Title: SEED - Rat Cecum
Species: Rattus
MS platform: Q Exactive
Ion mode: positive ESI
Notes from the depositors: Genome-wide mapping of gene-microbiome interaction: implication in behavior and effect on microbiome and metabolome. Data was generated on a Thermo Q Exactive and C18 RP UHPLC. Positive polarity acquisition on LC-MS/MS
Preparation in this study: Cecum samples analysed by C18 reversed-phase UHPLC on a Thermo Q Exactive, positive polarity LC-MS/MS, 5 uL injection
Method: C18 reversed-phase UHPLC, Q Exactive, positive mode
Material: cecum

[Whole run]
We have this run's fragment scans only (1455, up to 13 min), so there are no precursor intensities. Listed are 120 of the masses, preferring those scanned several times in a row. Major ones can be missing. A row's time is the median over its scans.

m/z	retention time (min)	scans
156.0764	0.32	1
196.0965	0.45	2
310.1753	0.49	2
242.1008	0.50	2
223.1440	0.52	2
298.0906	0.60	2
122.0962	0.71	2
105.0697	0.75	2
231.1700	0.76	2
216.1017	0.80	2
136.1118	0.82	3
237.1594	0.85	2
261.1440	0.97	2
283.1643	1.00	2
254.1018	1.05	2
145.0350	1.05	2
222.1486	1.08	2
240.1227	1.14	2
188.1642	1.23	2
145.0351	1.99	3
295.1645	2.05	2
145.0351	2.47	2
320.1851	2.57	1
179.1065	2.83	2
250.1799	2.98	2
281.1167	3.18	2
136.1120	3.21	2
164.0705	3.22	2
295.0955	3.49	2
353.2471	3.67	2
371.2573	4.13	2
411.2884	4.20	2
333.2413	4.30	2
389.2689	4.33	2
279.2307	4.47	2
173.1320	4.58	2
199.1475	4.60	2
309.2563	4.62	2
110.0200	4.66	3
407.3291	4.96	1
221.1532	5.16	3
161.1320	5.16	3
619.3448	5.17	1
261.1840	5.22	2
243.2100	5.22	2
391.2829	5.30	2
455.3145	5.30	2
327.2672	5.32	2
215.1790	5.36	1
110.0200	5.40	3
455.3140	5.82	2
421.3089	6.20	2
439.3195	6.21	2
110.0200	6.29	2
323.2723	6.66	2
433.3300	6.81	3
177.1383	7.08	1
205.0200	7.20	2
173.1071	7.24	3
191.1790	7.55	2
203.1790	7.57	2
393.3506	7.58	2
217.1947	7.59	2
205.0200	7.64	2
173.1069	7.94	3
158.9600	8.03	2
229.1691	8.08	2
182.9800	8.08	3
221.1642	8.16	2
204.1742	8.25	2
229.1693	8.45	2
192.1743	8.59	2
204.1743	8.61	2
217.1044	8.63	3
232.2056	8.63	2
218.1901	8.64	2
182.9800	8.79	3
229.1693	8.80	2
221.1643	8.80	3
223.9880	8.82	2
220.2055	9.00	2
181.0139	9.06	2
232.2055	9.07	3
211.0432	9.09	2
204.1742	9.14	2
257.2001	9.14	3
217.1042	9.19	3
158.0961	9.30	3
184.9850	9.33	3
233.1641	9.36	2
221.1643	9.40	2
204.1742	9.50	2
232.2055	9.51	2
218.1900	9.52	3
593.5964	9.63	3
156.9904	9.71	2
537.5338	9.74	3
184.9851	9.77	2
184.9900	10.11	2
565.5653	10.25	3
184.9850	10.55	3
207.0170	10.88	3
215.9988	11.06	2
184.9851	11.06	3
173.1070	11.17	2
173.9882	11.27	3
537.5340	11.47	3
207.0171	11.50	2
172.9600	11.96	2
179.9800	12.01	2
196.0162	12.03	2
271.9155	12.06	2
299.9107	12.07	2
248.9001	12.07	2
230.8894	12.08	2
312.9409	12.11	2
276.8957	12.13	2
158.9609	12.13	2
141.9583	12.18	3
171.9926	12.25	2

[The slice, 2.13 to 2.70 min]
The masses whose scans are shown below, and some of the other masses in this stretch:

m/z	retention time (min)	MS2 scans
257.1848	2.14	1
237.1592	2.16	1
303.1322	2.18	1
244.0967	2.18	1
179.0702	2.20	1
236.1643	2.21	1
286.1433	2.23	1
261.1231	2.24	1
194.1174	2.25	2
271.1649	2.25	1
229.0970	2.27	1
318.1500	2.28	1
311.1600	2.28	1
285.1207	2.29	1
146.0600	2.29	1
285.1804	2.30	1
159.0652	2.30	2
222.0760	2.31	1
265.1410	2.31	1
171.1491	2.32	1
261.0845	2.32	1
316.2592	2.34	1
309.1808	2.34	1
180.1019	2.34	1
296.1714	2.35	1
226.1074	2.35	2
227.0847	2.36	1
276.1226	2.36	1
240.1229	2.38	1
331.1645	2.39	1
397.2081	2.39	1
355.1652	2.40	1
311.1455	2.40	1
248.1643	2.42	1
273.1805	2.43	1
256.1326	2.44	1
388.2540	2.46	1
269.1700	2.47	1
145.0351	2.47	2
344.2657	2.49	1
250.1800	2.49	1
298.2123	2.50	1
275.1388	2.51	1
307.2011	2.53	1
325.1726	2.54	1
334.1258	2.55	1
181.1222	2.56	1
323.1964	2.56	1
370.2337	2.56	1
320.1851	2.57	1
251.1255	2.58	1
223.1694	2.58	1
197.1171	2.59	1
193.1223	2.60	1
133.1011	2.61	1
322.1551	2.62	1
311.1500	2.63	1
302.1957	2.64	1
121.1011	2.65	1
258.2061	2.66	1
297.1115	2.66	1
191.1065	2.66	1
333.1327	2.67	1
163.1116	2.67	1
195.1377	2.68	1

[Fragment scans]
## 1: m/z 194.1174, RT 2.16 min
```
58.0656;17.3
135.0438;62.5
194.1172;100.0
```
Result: [M]+ of C11H16NO2; best candidate, uncertain: (4-carboxyphenyl)methyl-trimethylazanium, C[N+](C)(C)Cc1ccc(C(=O)O)cc1.
Annotated peaks:
58.0656 C3H8N+
135.0438 C8H7O2+
194.1172 C11H16NO2+ precursor
Chance of each structure for C11H16NO2 [M]+:
(4-carboxyphenyl)methyl-trimethylazanium, C[N+](C)(C)Cc1ccc(C(=O)O)cc1 58%
(3-carboxyphenyl)methyl-trimethylazanium, C[N+](C)(C)Cc1cccc(C(=O)O)c1 6%
none of these 36%

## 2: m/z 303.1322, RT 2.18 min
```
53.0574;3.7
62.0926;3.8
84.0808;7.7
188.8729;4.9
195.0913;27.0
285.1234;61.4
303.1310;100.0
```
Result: Tentative formulas, best first: C16H19N2O4+, score 0.81. Top candidate: [M+H]+ of C16H18N2O4. If C16H19N2O4+: assigned ions: 285.1234 C16H17N2O3+, 195.0913 C13H11N2+, 84.0808 C5H10N+. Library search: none.

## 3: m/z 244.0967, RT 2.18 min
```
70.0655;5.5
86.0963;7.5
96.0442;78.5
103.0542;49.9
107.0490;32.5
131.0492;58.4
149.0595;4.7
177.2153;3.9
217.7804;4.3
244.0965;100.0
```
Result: Composition C14H14NO3+; not identified further. Class: Phenylpropanoic acids.
Annotated peaks:
70.0655 C4H8N+
96.0442 C5H6NO+
103.0542 C8H7+
107.0490 C7H7O+
131.0492 C9H7O+
149.0595 C9H9O2+
244.0965 C14H14NO3+ precursor

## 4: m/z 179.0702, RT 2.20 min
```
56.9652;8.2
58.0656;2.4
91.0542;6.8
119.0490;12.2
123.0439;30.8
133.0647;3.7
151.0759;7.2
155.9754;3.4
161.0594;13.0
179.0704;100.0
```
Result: Ion C10H11O3+, likely [M+H]+ of C10H10O3; structure open.
Annotated peaks:
91.0542 C7H7+
119.0490 C8H7O+
123.0439 C7H7O2+
133.0647 C9H9O+
151.0759 C9H11O2+
161.0594 C10H9O2+
179.0704 C10H11O3+ precursor
Chance of each structure for C10H10O3 [M+H]+:
5,6-dihydroxy-2-methyl-2,3-dihydroinden-1-one, CC1Cc2cc(O)c(O)cc2C1=O 17%
3-(3,4-dihydroxyphenyl)-2-methylprop-2-enal, CC(C=O)=Cc1ccc(O)c(O)c1 4%
6,7-dihydroxy-3,4-dihydro-2H-naphthalen-1-one, O=C1CCCc2cc(O)c(O)cc21 3%
none of these 76%

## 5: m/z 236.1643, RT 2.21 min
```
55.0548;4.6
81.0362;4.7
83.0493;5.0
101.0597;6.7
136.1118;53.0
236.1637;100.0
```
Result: Composition C14H22NO2+; not identified further.
Annotated peaks:
55.0548 C4H7+
83.0493 C5H7O+
101.0597 C5H9O2+
136.1118 C9H14N+
236.1637 C14H22NO2+ precursor

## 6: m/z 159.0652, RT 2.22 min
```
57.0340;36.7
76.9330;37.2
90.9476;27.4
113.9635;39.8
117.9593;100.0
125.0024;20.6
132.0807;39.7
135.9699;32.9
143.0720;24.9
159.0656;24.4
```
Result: Ion formula probably C7H11O4+. This scan alone may not settle the call. Much of the strong signal is not assigned to this ion.

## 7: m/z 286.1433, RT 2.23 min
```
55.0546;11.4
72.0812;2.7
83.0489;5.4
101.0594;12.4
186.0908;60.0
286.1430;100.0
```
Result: Composition C17H20NO3+; not identified further.
Annotated peaks:
55.0546 C4H7+
72.0812 C4H10N+
83.0489 C5H7O+
101.0594 C5H9O2+
186.0908 C12H12NO+
286.1430 C17H20NO3+ precursor

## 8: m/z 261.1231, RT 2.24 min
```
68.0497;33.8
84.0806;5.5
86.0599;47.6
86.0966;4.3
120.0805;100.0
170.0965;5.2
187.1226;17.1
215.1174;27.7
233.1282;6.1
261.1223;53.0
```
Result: [M+H]+ of C14H16N2O3; probably cyclo(-L-Phe-D-6-Hyp), O=C1C(Cc2ccccc2)N=C(O)C2(O)CCCN12 or a near isomer. Class: Carboxylic acids and derivatives.
Annotated peaks:
68.0497 C4H6N+
84.0806 C5H10N+
86.0599 C4H8NO+
86.0966 C5H12N+
120.0805 C8H10N+
170.0965 C12H12N+
187.1226 C12H15N2+
215.1174 C13H15N2O+
233.1282 C13H17N2O2+
261.1223 C14H17N2O3+ precursor

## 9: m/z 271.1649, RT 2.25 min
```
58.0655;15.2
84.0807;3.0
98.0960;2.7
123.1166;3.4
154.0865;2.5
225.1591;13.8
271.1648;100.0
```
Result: Ion C13H23N2O4+, likely [M+H]+ of C13H22N2O4; structure open. Class: Carboxylic acids and derivatives.
Annotated peaks:
58.0655 C3H8N+
84.0807 C5H10N+
98.0960 C6H12N+
123.1166 C9H15+
154.0865 C8H12NO2+
225.1591 C12H21N2O2+
271.1648 C13H23N2O4+ precursor

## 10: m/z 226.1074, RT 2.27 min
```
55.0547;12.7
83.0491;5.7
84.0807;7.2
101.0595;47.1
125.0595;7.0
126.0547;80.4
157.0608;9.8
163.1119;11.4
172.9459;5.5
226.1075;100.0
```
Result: Ion formula probably C11H16NO4+.
Annotated peaks:
55.0547 C4H7+
83.0491 C5H7O+
84.0807 C5H10N+
101.0595 C5H9O2+
125.0595 C7H9O2+
126.0547 C6H8NO2+
226.1075 C11H16NO4+ precursor
Chance of each structure for C11H15NO4 [M+H]+:
5-(3-hydroxy-2-methyl-4-oxo-1-pyridinyl)pentanoic acid, Cc1c(O)c(=O)ccn1CCCCC(=O)O 35%
none of these 65%

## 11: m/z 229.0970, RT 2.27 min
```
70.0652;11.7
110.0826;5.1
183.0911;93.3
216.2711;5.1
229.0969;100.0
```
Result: Ion C13H13N2O2+, likely [M+H]+ of C13H12N2O2; structure open.
Annotated peaks:
70.0652 C4H8N+
183.0911 C12H11N2+
229.0969 C13H13N2O2+ precursor

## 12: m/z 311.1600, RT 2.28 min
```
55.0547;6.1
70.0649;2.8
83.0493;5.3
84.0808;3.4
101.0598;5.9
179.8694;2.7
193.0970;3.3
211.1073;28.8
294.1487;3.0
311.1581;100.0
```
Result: Ion C15H23N2O5+, likely [M+H]+ of C15H22N2O5; structure open. This scan alone may not settle the call.
Annotated peaks:
55.0547 C4H7+
70.0649 C4H8N+
83.0493 C5H7O+
84.0808 C5H10N+
101.0598 C5H9O2+
193.0970 C10H13N2O2+
211.1073 C10H15N2O3+
311.1581 C15H23N2O5+ precursor

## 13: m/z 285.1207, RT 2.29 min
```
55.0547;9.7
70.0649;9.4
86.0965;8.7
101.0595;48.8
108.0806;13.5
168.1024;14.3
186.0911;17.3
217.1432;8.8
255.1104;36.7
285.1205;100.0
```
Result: Ion C14H18N2NaO3+, likely [M+Na]+ of C14H18N2O3; structure open. This scan alone may not settle the call.
Annotated peaks:
55.0547 C4H7+
70.0649 C4H8N+
86.0965 C5H12N+
101.0595 C5H9O2+
108.0806 C7H10N+
168.1024 C9H14NO2+
186.0911 C12H12NO+
255.1104 C13H16N2NaO2+
285.1205 C14H18N2NaO3+ precursor

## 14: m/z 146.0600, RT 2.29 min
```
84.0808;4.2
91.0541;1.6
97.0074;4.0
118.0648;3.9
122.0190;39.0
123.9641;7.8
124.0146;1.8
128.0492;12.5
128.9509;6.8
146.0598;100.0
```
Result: Composition C9H8NO+; not identified further.

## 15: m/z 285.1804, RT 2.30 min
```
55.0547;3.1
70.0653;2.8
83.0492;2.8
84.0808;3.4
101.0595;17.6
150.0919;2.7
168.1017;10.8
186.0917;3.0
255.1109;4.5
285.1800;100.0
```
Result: Ion formula probably C14H25N2O4+.
Annotated peaks:
55.0547 C4H7+
70.0653 C4H8N+
83.0492 C5H7O+
84.0808 C5H10N+
101.0595 C5H9O2+
150.0919 C9H12NO+
168.1017 C9H14NO2+
186.0917 C12H12NO+
285.1800 C14H25N2O4+ precursor
Chance of each structure for C14H24N2O4 [M+H]+:
O=C(O)CCCCN=CCCC=NCCCCC(=O)O (in silico) 13%
none of these 87%

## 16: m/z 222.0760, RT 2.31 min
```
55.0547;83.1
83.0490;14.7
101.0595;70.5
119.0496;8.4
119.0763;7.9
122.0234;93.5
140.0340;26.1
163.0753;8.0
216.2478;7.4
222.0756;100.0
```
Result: Ion formula probably C11H12NO4+. This scan alone may not settle the call.
Annotated peaks:
55.0547 C4H7+
83.0490 C5H7O+
101.0595 C5H9O2+
119.0496 C8H7O+
122.0234 C6H4NO2+
140.0340 C6H6NO3+
163.0753 C10H11O2+
222.0756 C11H12NO4+ precursor

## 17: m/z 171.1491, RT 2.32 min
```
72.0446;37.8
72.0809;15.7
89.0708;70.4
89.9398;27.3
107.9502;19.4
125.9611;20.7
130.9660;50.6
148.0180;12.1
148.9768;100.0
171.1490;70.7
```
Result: Ion formula probably C9H19N2O+. Much of the strong signal is not assigned to this ion.

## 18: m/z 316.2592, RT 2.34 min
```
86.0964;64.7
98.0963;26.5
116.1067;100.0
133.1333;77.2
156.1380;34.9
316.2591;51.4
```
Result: Tentative formulas, best first: C16H34N3O3+, score 0.77. Top candidate: [M+H]+ of C16H33N3O3. If C16H34N3O3+: fragment formulas: 156.1380 C9H18NO+, 133.1333 C6H17N2O+, 116.1067 C6H14NO+, 98.0963 C6H12N+, 86.0964 C5H12N+. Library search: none.

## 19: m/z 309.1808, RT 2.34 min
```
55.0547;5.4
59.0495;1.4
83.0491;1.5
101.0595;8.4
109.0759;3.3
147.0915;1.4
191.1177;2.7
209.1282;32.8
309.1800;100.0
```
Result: Ion formula probably C16H25N2O4+.
Annotated peaks:
55.0547 C4H7+
59.0495 C3H7O+
83.0491 C5H7O+
101.0595 C5H9O2+
109.0759 C6H9N2+
147.0915 C9H11N2+
191.1177 C11H15N2O+
209.1282 C11H17N2O2+
309.1800 C16H25N2O4+ precursor

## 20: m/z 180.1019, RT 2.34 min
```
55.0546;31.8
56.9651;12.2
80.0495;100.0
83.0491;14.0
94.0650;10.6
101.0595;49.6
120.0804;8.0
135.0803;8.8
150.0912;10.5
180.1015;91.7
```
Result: Composition C10H14NO2+; not identified further.
Annotated peaks:
55.0546 C4H7+
80.0495 C5H6N+
83.0491 C5H7O+
94.0650 C6H8N+
101.0595 C5H9O2+
120.0804 C8H10N+
135.0803 C9H11O+
150.0912 C9H12NO+
180.1015 C10H14NO2+ precursor
Chance of each structure for C10H14NO2 [M]+:
carboxybutylpyridinium, O=C(O)CCCC[n+]1ccccc1 29%
none of these 71%

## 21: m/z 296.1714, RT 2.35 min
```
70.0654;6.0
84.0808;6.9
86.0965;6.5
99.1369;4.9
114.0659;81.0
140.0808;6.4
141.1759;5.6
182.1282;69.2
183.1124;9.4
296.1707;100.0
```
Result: Small ions: 114.0659 C4H8N3O+, 86.0965 C5H12N+, 84.0808 C5H10N+, 70.0654 C4H8N+. Tentative formulas, best first: C13H22N5O3+, score 0.33. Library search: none.

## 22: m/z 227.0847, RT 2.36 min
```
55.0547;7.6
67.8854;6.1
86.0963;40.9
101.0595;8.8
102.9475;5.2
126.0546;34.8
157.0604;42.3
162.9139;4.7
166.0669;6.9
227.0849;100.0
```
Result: Ion formula probably C10H15N2O2S+. The call may need more than this one scan.
Annotated peaks:
55.0547 C4H7+
86.0963 C5H12N+
101.0595 C5H9O2+
126.0546 C6H8NO2+
227.0849 C10H15N2O2S+ precursor

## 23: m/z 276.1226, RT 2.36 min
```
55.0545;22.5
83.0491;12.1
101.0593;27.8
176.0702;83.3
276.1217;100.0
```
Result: Composition C15H18NO4+; not identified further.
Annotated peaks:
55.0545 C4H7+
83.0491 C5H7O+
101.0593 C5H9O2+
176.0702 C10H10NO2+
276.1217 C15H18NO4+ precursor

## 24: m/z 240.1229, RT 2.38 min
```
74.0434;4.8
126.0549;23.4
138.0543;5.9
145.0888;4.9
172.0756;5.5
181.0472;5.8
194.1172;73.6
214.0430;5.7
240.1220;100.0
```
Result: Ion C12H18NO4+, likely [M+H]+ of C12H17NO4; structure open. Class: Carboxylic acids and derivatives.
Annotated peaks:
126.0549 C6H8NO2+
138.0543 C7H8NO2+
172.0756 C11H10NO+
194.1172 C11H16NO2+
240.1220 C12H18NO4+ precursor
Chance of each structure for C12H17NO4 [M+H]+:
Cc1c(O)c(=O)ccn1C(CC(C)C)C(=O)O 14%
Cc1cc(O)cc(=O)n1C(CC(C)C)C(=O)O 10%
CCC(C)C(C(=O)O)n1ccc(=O)c(O)c1C 4%
none of these 72%

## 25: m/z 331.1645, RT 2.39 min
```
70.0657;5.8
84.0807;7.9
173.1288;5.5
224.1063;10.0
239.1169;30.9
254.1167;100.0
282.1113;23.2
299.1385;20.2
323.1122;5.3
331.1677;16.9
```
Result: Ion formula probably C18H23N2O4+.
Annotated peaks:
70.0657 C4H8N+
84.0807 C5H10N+
173.1288 C8H17N2O2+
224.1063 C15H14NO+
239.1169 C15H15N2O+
254.1167 C16H16NO2+
282.1113 C17H16NO3+
299.1385 C17H19N2O3+
331.1677 C18H23N2O4+ precursor

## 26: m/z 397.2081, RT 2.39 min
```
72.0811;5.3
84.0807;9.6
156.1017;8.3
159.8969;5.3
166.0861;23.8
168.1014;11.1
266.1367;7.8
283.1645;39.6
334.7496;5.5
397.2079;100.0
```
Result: Small ions: 156.1017 C8H14NO2+, 84.0807 C5H10N+, 72.0811 C4H10N+. Formula: undetermined. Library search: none.

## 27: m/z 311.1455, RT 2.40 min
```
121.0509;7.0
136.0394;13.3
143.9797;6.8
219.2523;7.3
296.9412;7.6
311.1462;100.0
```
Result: Ion formula probably C14H24NaO6+. Another ion of the same compound would help confirm this.

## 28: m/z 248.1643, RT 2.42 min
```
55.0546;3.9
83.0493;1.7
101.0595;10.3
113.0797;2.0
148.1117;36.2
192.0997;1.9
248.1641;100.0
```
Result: Composition C15H22NO2+; not identified further.
Annotated peaks:
55.0546 C4H7+
83.0493 C5H7O+
101.0595 C5H9O2+
148.1117 C10H14N+
248.1641 C15H22NO2+ precursor

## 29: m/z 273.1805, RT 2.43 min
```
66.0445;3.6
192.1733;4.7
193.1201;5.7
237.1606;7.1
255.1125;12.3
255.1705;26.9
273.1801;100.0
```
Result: Ion formula probably C13H25N2O4+. This scan alone may not settle the call.

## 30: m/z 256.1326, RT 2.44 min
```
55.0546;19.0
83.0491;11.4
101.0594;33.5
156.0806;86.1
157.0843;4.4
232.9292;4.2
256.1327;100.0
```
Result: Ion C16H18NO2+, likely [M]+ of C16H18NO2; structure open.
Annotated peaks:
55.0546 C4H7+
83.0491 C5H7O+
101.0594 C5H9O2+
156.0806 C11H10N+
256.1327 C16H18NO2+ precursor
Chance of each structure for C16H18NO2 [M]+:
O=C(O)CCCC[n+]1ccc(-c2ccccc2)cc1 (in silico) 18%
O=C(O)CCCC[n+]1cccc(-c2ccccc2)c1 (in silico) 3%
none of these 79%

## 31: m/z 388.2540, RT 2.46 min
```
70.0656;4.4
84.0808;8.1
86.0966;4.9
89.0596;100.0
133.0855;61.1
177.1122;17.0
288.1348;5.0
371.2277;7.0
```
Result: Likely Octaethylene glycol, OCCOCCOCCOCCOCCOCCOCCOCCO (C16H34O9, [M+NH4]+). Class: Organooxygen compounds.
Annotated peaks:
89.0596 C4H9O2+
133.0855 C6H13O3+
177.1122 C8H17O4+
371.2277 C16H35O9+
Chance of each structure for C16H34O9 [M+NH4]+:
Octaethylene glycol, OCCOCCOCCOCCOCCOCCOCCOCCO 90%
none of these 10%

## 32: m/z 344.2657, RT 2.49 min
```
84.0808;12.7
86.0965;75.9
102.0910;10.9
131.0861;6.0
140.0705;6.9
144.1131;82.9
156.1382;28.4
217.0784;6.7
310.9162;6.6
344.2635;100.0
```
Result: Small ions: 156.1382 C9H18NO+, 140.0705 C7H10NO2+, 102.0910 C5H12NO+, 86.0965 C5H12N+, 84.0808 C5H10N+. Formula: undetermined. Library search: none.

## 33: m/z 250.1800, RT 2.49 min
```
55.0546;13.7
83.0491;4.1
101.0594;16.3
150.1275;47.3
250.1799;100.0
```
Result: Composition C15H24NO2+; not identified further.
Annotated peaks:
55.0546 C4H7+
83.0491 C5H7O+
101.0594 C5H9O2+
150.1275 C10H16N+
250.1799 C15H24NO2+ precursor

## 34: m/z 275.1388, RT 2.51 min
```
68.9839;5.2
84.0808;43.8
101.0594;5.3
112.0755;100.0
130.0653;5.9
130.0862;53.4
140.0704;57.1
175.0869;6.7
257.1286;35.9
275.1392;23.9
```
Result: Ion C15H19N2O3+, likely [M+H]+ of C15H18N2O3; structure open.
Annotated peaks:
84.0808 C5H10N+
101.0594 C5H9O2+
112.0755 C6H10NO+
130.0653 C9H8N+
130.0862 C6H12NO2+
140.0704 C7H10NO2+
175.0869 C10H11N2O+
257.1286 C15H17N2O2+
275.1392 C15H19N2O3+ precursor
Chance of each structure for C15H18N2O3 [M+H]+:
O=C(O)CCCCNCC(=O)c1c[nH]c2ccccc12 (in silico) 10%
none of these 90%

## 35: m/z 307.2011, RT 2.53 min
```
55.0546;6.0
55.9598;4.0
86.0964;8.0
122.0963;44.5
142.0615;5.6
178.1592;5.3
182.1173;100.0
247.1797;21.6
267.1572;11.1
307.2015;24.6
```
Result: Ion C17H27N2O3+, likely [M+H]+ of C17H26N2O3; structure open.
Annotated peaks:
55.0546 C4H7+
86.0964 C5H12N+
122.0963 C8H12N+
178.1592 C12H20N+
182.1173 C10H16NO2+
247.1797 C15H23N2O+
307.2015 C17H27N2O3+ precursor

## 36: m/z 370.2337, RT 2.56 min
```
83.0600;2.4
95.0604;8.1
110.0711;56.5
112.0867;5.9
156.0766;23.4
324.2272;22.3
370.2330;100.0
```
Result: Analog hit: a known compound | CCCCCCCCCCCC(=O)NC(Cc1c[nH]cn1)C(=O)O | [M+H]+ | delta +31.9898 | +O2. That gives C18H31N3O5 ([M+H]+). Likely change: two more oxygens. The formula is firmer than the structure.
Annotated peaks:
83.0600 C4H7N2+
95.0604 C5H7N2+
110.0711 C5H8N3+
112.0867 C5H10N3+
156.0766 C6H10N3O2+
324.2272 C17H30N3O3+
370.2330 C18H32N3O5+ precursor

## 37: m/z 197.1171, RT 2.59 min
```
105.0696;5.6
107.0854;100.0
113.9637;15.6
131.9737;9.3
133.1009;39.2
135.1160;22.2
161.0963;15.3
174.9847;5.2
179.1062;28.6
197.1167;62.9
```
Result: [M+H]+ of C11H16O3. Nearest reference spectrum Loliolide, CC1(C)CC(O)CC2(C)OC(=O)C=C12; the fit is partial, so an isomer is as likely. Compound class: Organoheterocyclic compounds / Benzofurans.
Annotated peaks:
105.0696 C8H9+
107.0854 C8H11+
133.1009 C10H13+
135.1160 C10H15+
161.0963 C11H13O+
179.1062 C11H15O2+
197.1167 C11H17O3+ precursor

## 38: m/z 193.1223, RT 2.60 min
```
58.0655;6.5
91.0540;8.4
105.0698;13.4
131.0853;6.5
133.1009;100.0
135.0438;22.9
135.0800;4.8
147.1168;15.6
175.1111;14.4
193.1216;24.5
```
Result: Composition C12H17O2+; not identified further.
Annotated peaks:
91.0540 C7H7+
105.0698 C8H9+
131.0853 C10H11+
133.1009 C10H13+
135.0438 C8H7O2+
135.0800 C9H11O+
147.1168 C11H15+
175.1111 C12H15O+
193.1216 C12H17O2+ precursor

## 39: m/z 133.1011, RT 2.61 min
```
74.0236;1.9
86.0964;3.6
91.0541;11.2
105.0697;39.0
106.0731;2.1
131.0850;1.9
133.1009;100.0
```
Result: Composition C10H13+; not identified further.
Annotated peaks:
91.0541 C7H7+
105.0697 C8H9+
133.1009 C10H13+ precursor

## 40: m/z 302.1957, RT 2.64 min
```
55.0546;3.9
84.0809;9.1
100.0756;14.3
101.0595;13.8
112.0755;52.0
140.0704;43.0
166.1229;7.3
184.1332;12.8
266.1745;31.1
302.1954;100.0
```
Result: Ion C15H28NO5+, likely [M+H]+ of C15H27NO5; structure open.
Annotated peaks:
55.0546 C4H7+
84.0809 C5H10N+
100.0756 C5H10NO+
101.0595 C5H9O2+
112.0755 C6H10NO+
140.0704 C7H10NO2+
166.1229 C10H16NO+
184.1332 C10H18NO2+
266.1745 C15H24NO3+
302.1954 C15H28NO5+ precursor

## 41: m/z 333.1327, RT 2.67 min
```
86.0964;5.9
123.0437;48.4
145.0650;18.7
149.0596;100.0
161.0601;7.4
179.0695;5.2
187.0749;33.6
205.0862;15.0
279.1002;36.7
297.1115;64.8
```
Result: Composition C18H21O6+; not identified further.
Annotated peaks:
123.0437 C7H7O2+
145.0650 C10H9O+
149.0596 C9H9O2+
161.0601 C10H9O2+
179.0695 C10H11O3+
187.0749 C12H11O2+
205.0862 C12H13O3+
279.1002 C18H15O3+
297.1115 C18H17O4+

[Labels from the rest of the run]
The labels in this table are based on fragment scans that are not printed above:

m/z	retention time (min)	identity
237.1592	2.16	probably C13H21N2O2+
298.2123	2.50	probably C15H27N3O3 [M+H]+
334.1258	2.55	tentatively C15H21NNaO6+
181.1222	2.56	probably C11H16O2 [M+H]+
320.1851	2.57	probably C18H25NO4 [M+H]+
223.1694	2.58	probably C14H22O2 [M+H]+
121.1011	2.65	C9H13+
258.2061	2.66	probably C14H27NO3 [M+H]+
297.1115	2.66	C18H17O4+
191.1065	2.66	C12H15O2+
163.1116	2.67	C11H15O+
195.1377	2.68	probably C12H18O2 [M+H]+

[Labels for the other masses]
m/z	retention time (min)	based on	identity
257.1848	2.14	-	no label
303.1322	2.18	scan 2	no label
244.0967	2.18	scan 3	C14H14NO3+
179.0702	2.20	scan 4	probably C10H10O3 [M+H]+
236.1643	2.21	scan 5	C14H22NO2+
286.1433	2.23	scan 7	C17H20NO3+
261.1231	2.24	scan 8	likely cyclo(-L-Phe-D-6-Hyp) or an isomer, C14H16N2O3 [M+H]+
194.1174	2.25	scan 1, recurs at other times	tentatively (4-carboxyphenyl)methyl-trimethylazanium, C11H16NO2 [M]+, usually a lab contaminant (perhaps background, or a peak's tail)
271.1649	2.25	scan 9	probably C13H22N2O4 [M+H]+
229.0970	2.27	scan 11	probably C13H12N2O2 [M+H]+
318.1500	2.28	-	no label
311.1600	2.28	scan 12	probably C15H22N2O5 [M+H]+
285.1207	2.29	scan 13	probably C14H18N2O3 [M+Na]+
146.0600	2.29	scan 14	probably C9H8NO+
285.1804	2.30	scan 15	tentatively C14H25N2O4+
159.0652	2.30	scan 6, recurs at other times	tentatively C7H11O4+ (the spectrum may be mixed) (perhaps background, or a peak's tail)
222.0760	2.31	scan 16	tentatively C11H12NO4+
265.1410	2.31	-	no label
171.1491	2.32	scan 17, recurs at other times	tentatively C9H19N2O+ (the spectrum may be mixed) (perhaps background, or a peak's tail)
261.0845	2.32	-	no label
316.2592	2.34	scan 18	no label
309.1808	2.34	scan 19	tentatively C16H25N2O4+
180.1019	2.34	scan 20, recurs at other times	C10H14NO2+ (perhaps background, or a peak's tail)
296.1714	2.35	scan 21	no label
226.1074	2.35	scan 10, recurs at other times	tentatively C11H16NO4+ (perhaps background, or a peak's tail)
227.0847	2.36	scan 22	tentatively C10H15N2O2S+
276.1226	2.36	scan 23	C15H18NO4+
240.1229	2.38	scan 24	probably C12H17NO4 [M+H]+
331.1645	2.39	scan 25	tentatively C18H23N2O4+
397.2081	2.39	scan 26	no label
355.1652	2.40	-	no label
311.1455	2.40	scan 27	tentatively C14H24NaO6+
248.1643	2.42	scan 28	C15H22NO2+
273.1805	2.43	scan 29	tentatively C13H25N2O4+
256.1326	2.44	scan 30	probably C16H18NO2 [M]+
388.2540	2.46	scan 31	likely Octaethylene glycol, C16H34O9 [M+NH4]+, usually a lab contaminant
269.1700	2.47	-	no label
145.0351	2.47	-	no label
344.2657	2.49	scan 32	no label
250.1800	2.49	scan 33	C15H24NO2+
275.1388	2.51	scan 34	probably C15H18N2O3 [M+H]+
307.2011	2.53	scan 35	probably C17H26N2O3 [M+H]+
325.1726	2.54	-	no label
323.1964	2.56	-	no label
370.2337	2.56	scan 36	probably C18H31N3O5 [M+H]+
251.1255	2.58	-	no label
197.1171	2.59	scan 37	tentatively Loliolide or an isomer, C11H16O3 [M+H]+
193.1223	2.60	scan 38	C12H17O2+
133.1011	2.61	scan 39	C10H13+
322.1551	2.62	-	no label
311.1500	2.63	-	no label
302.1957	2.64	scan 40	probably C15H27NO5 [M+H]+
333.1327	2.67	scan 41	C18H21O6+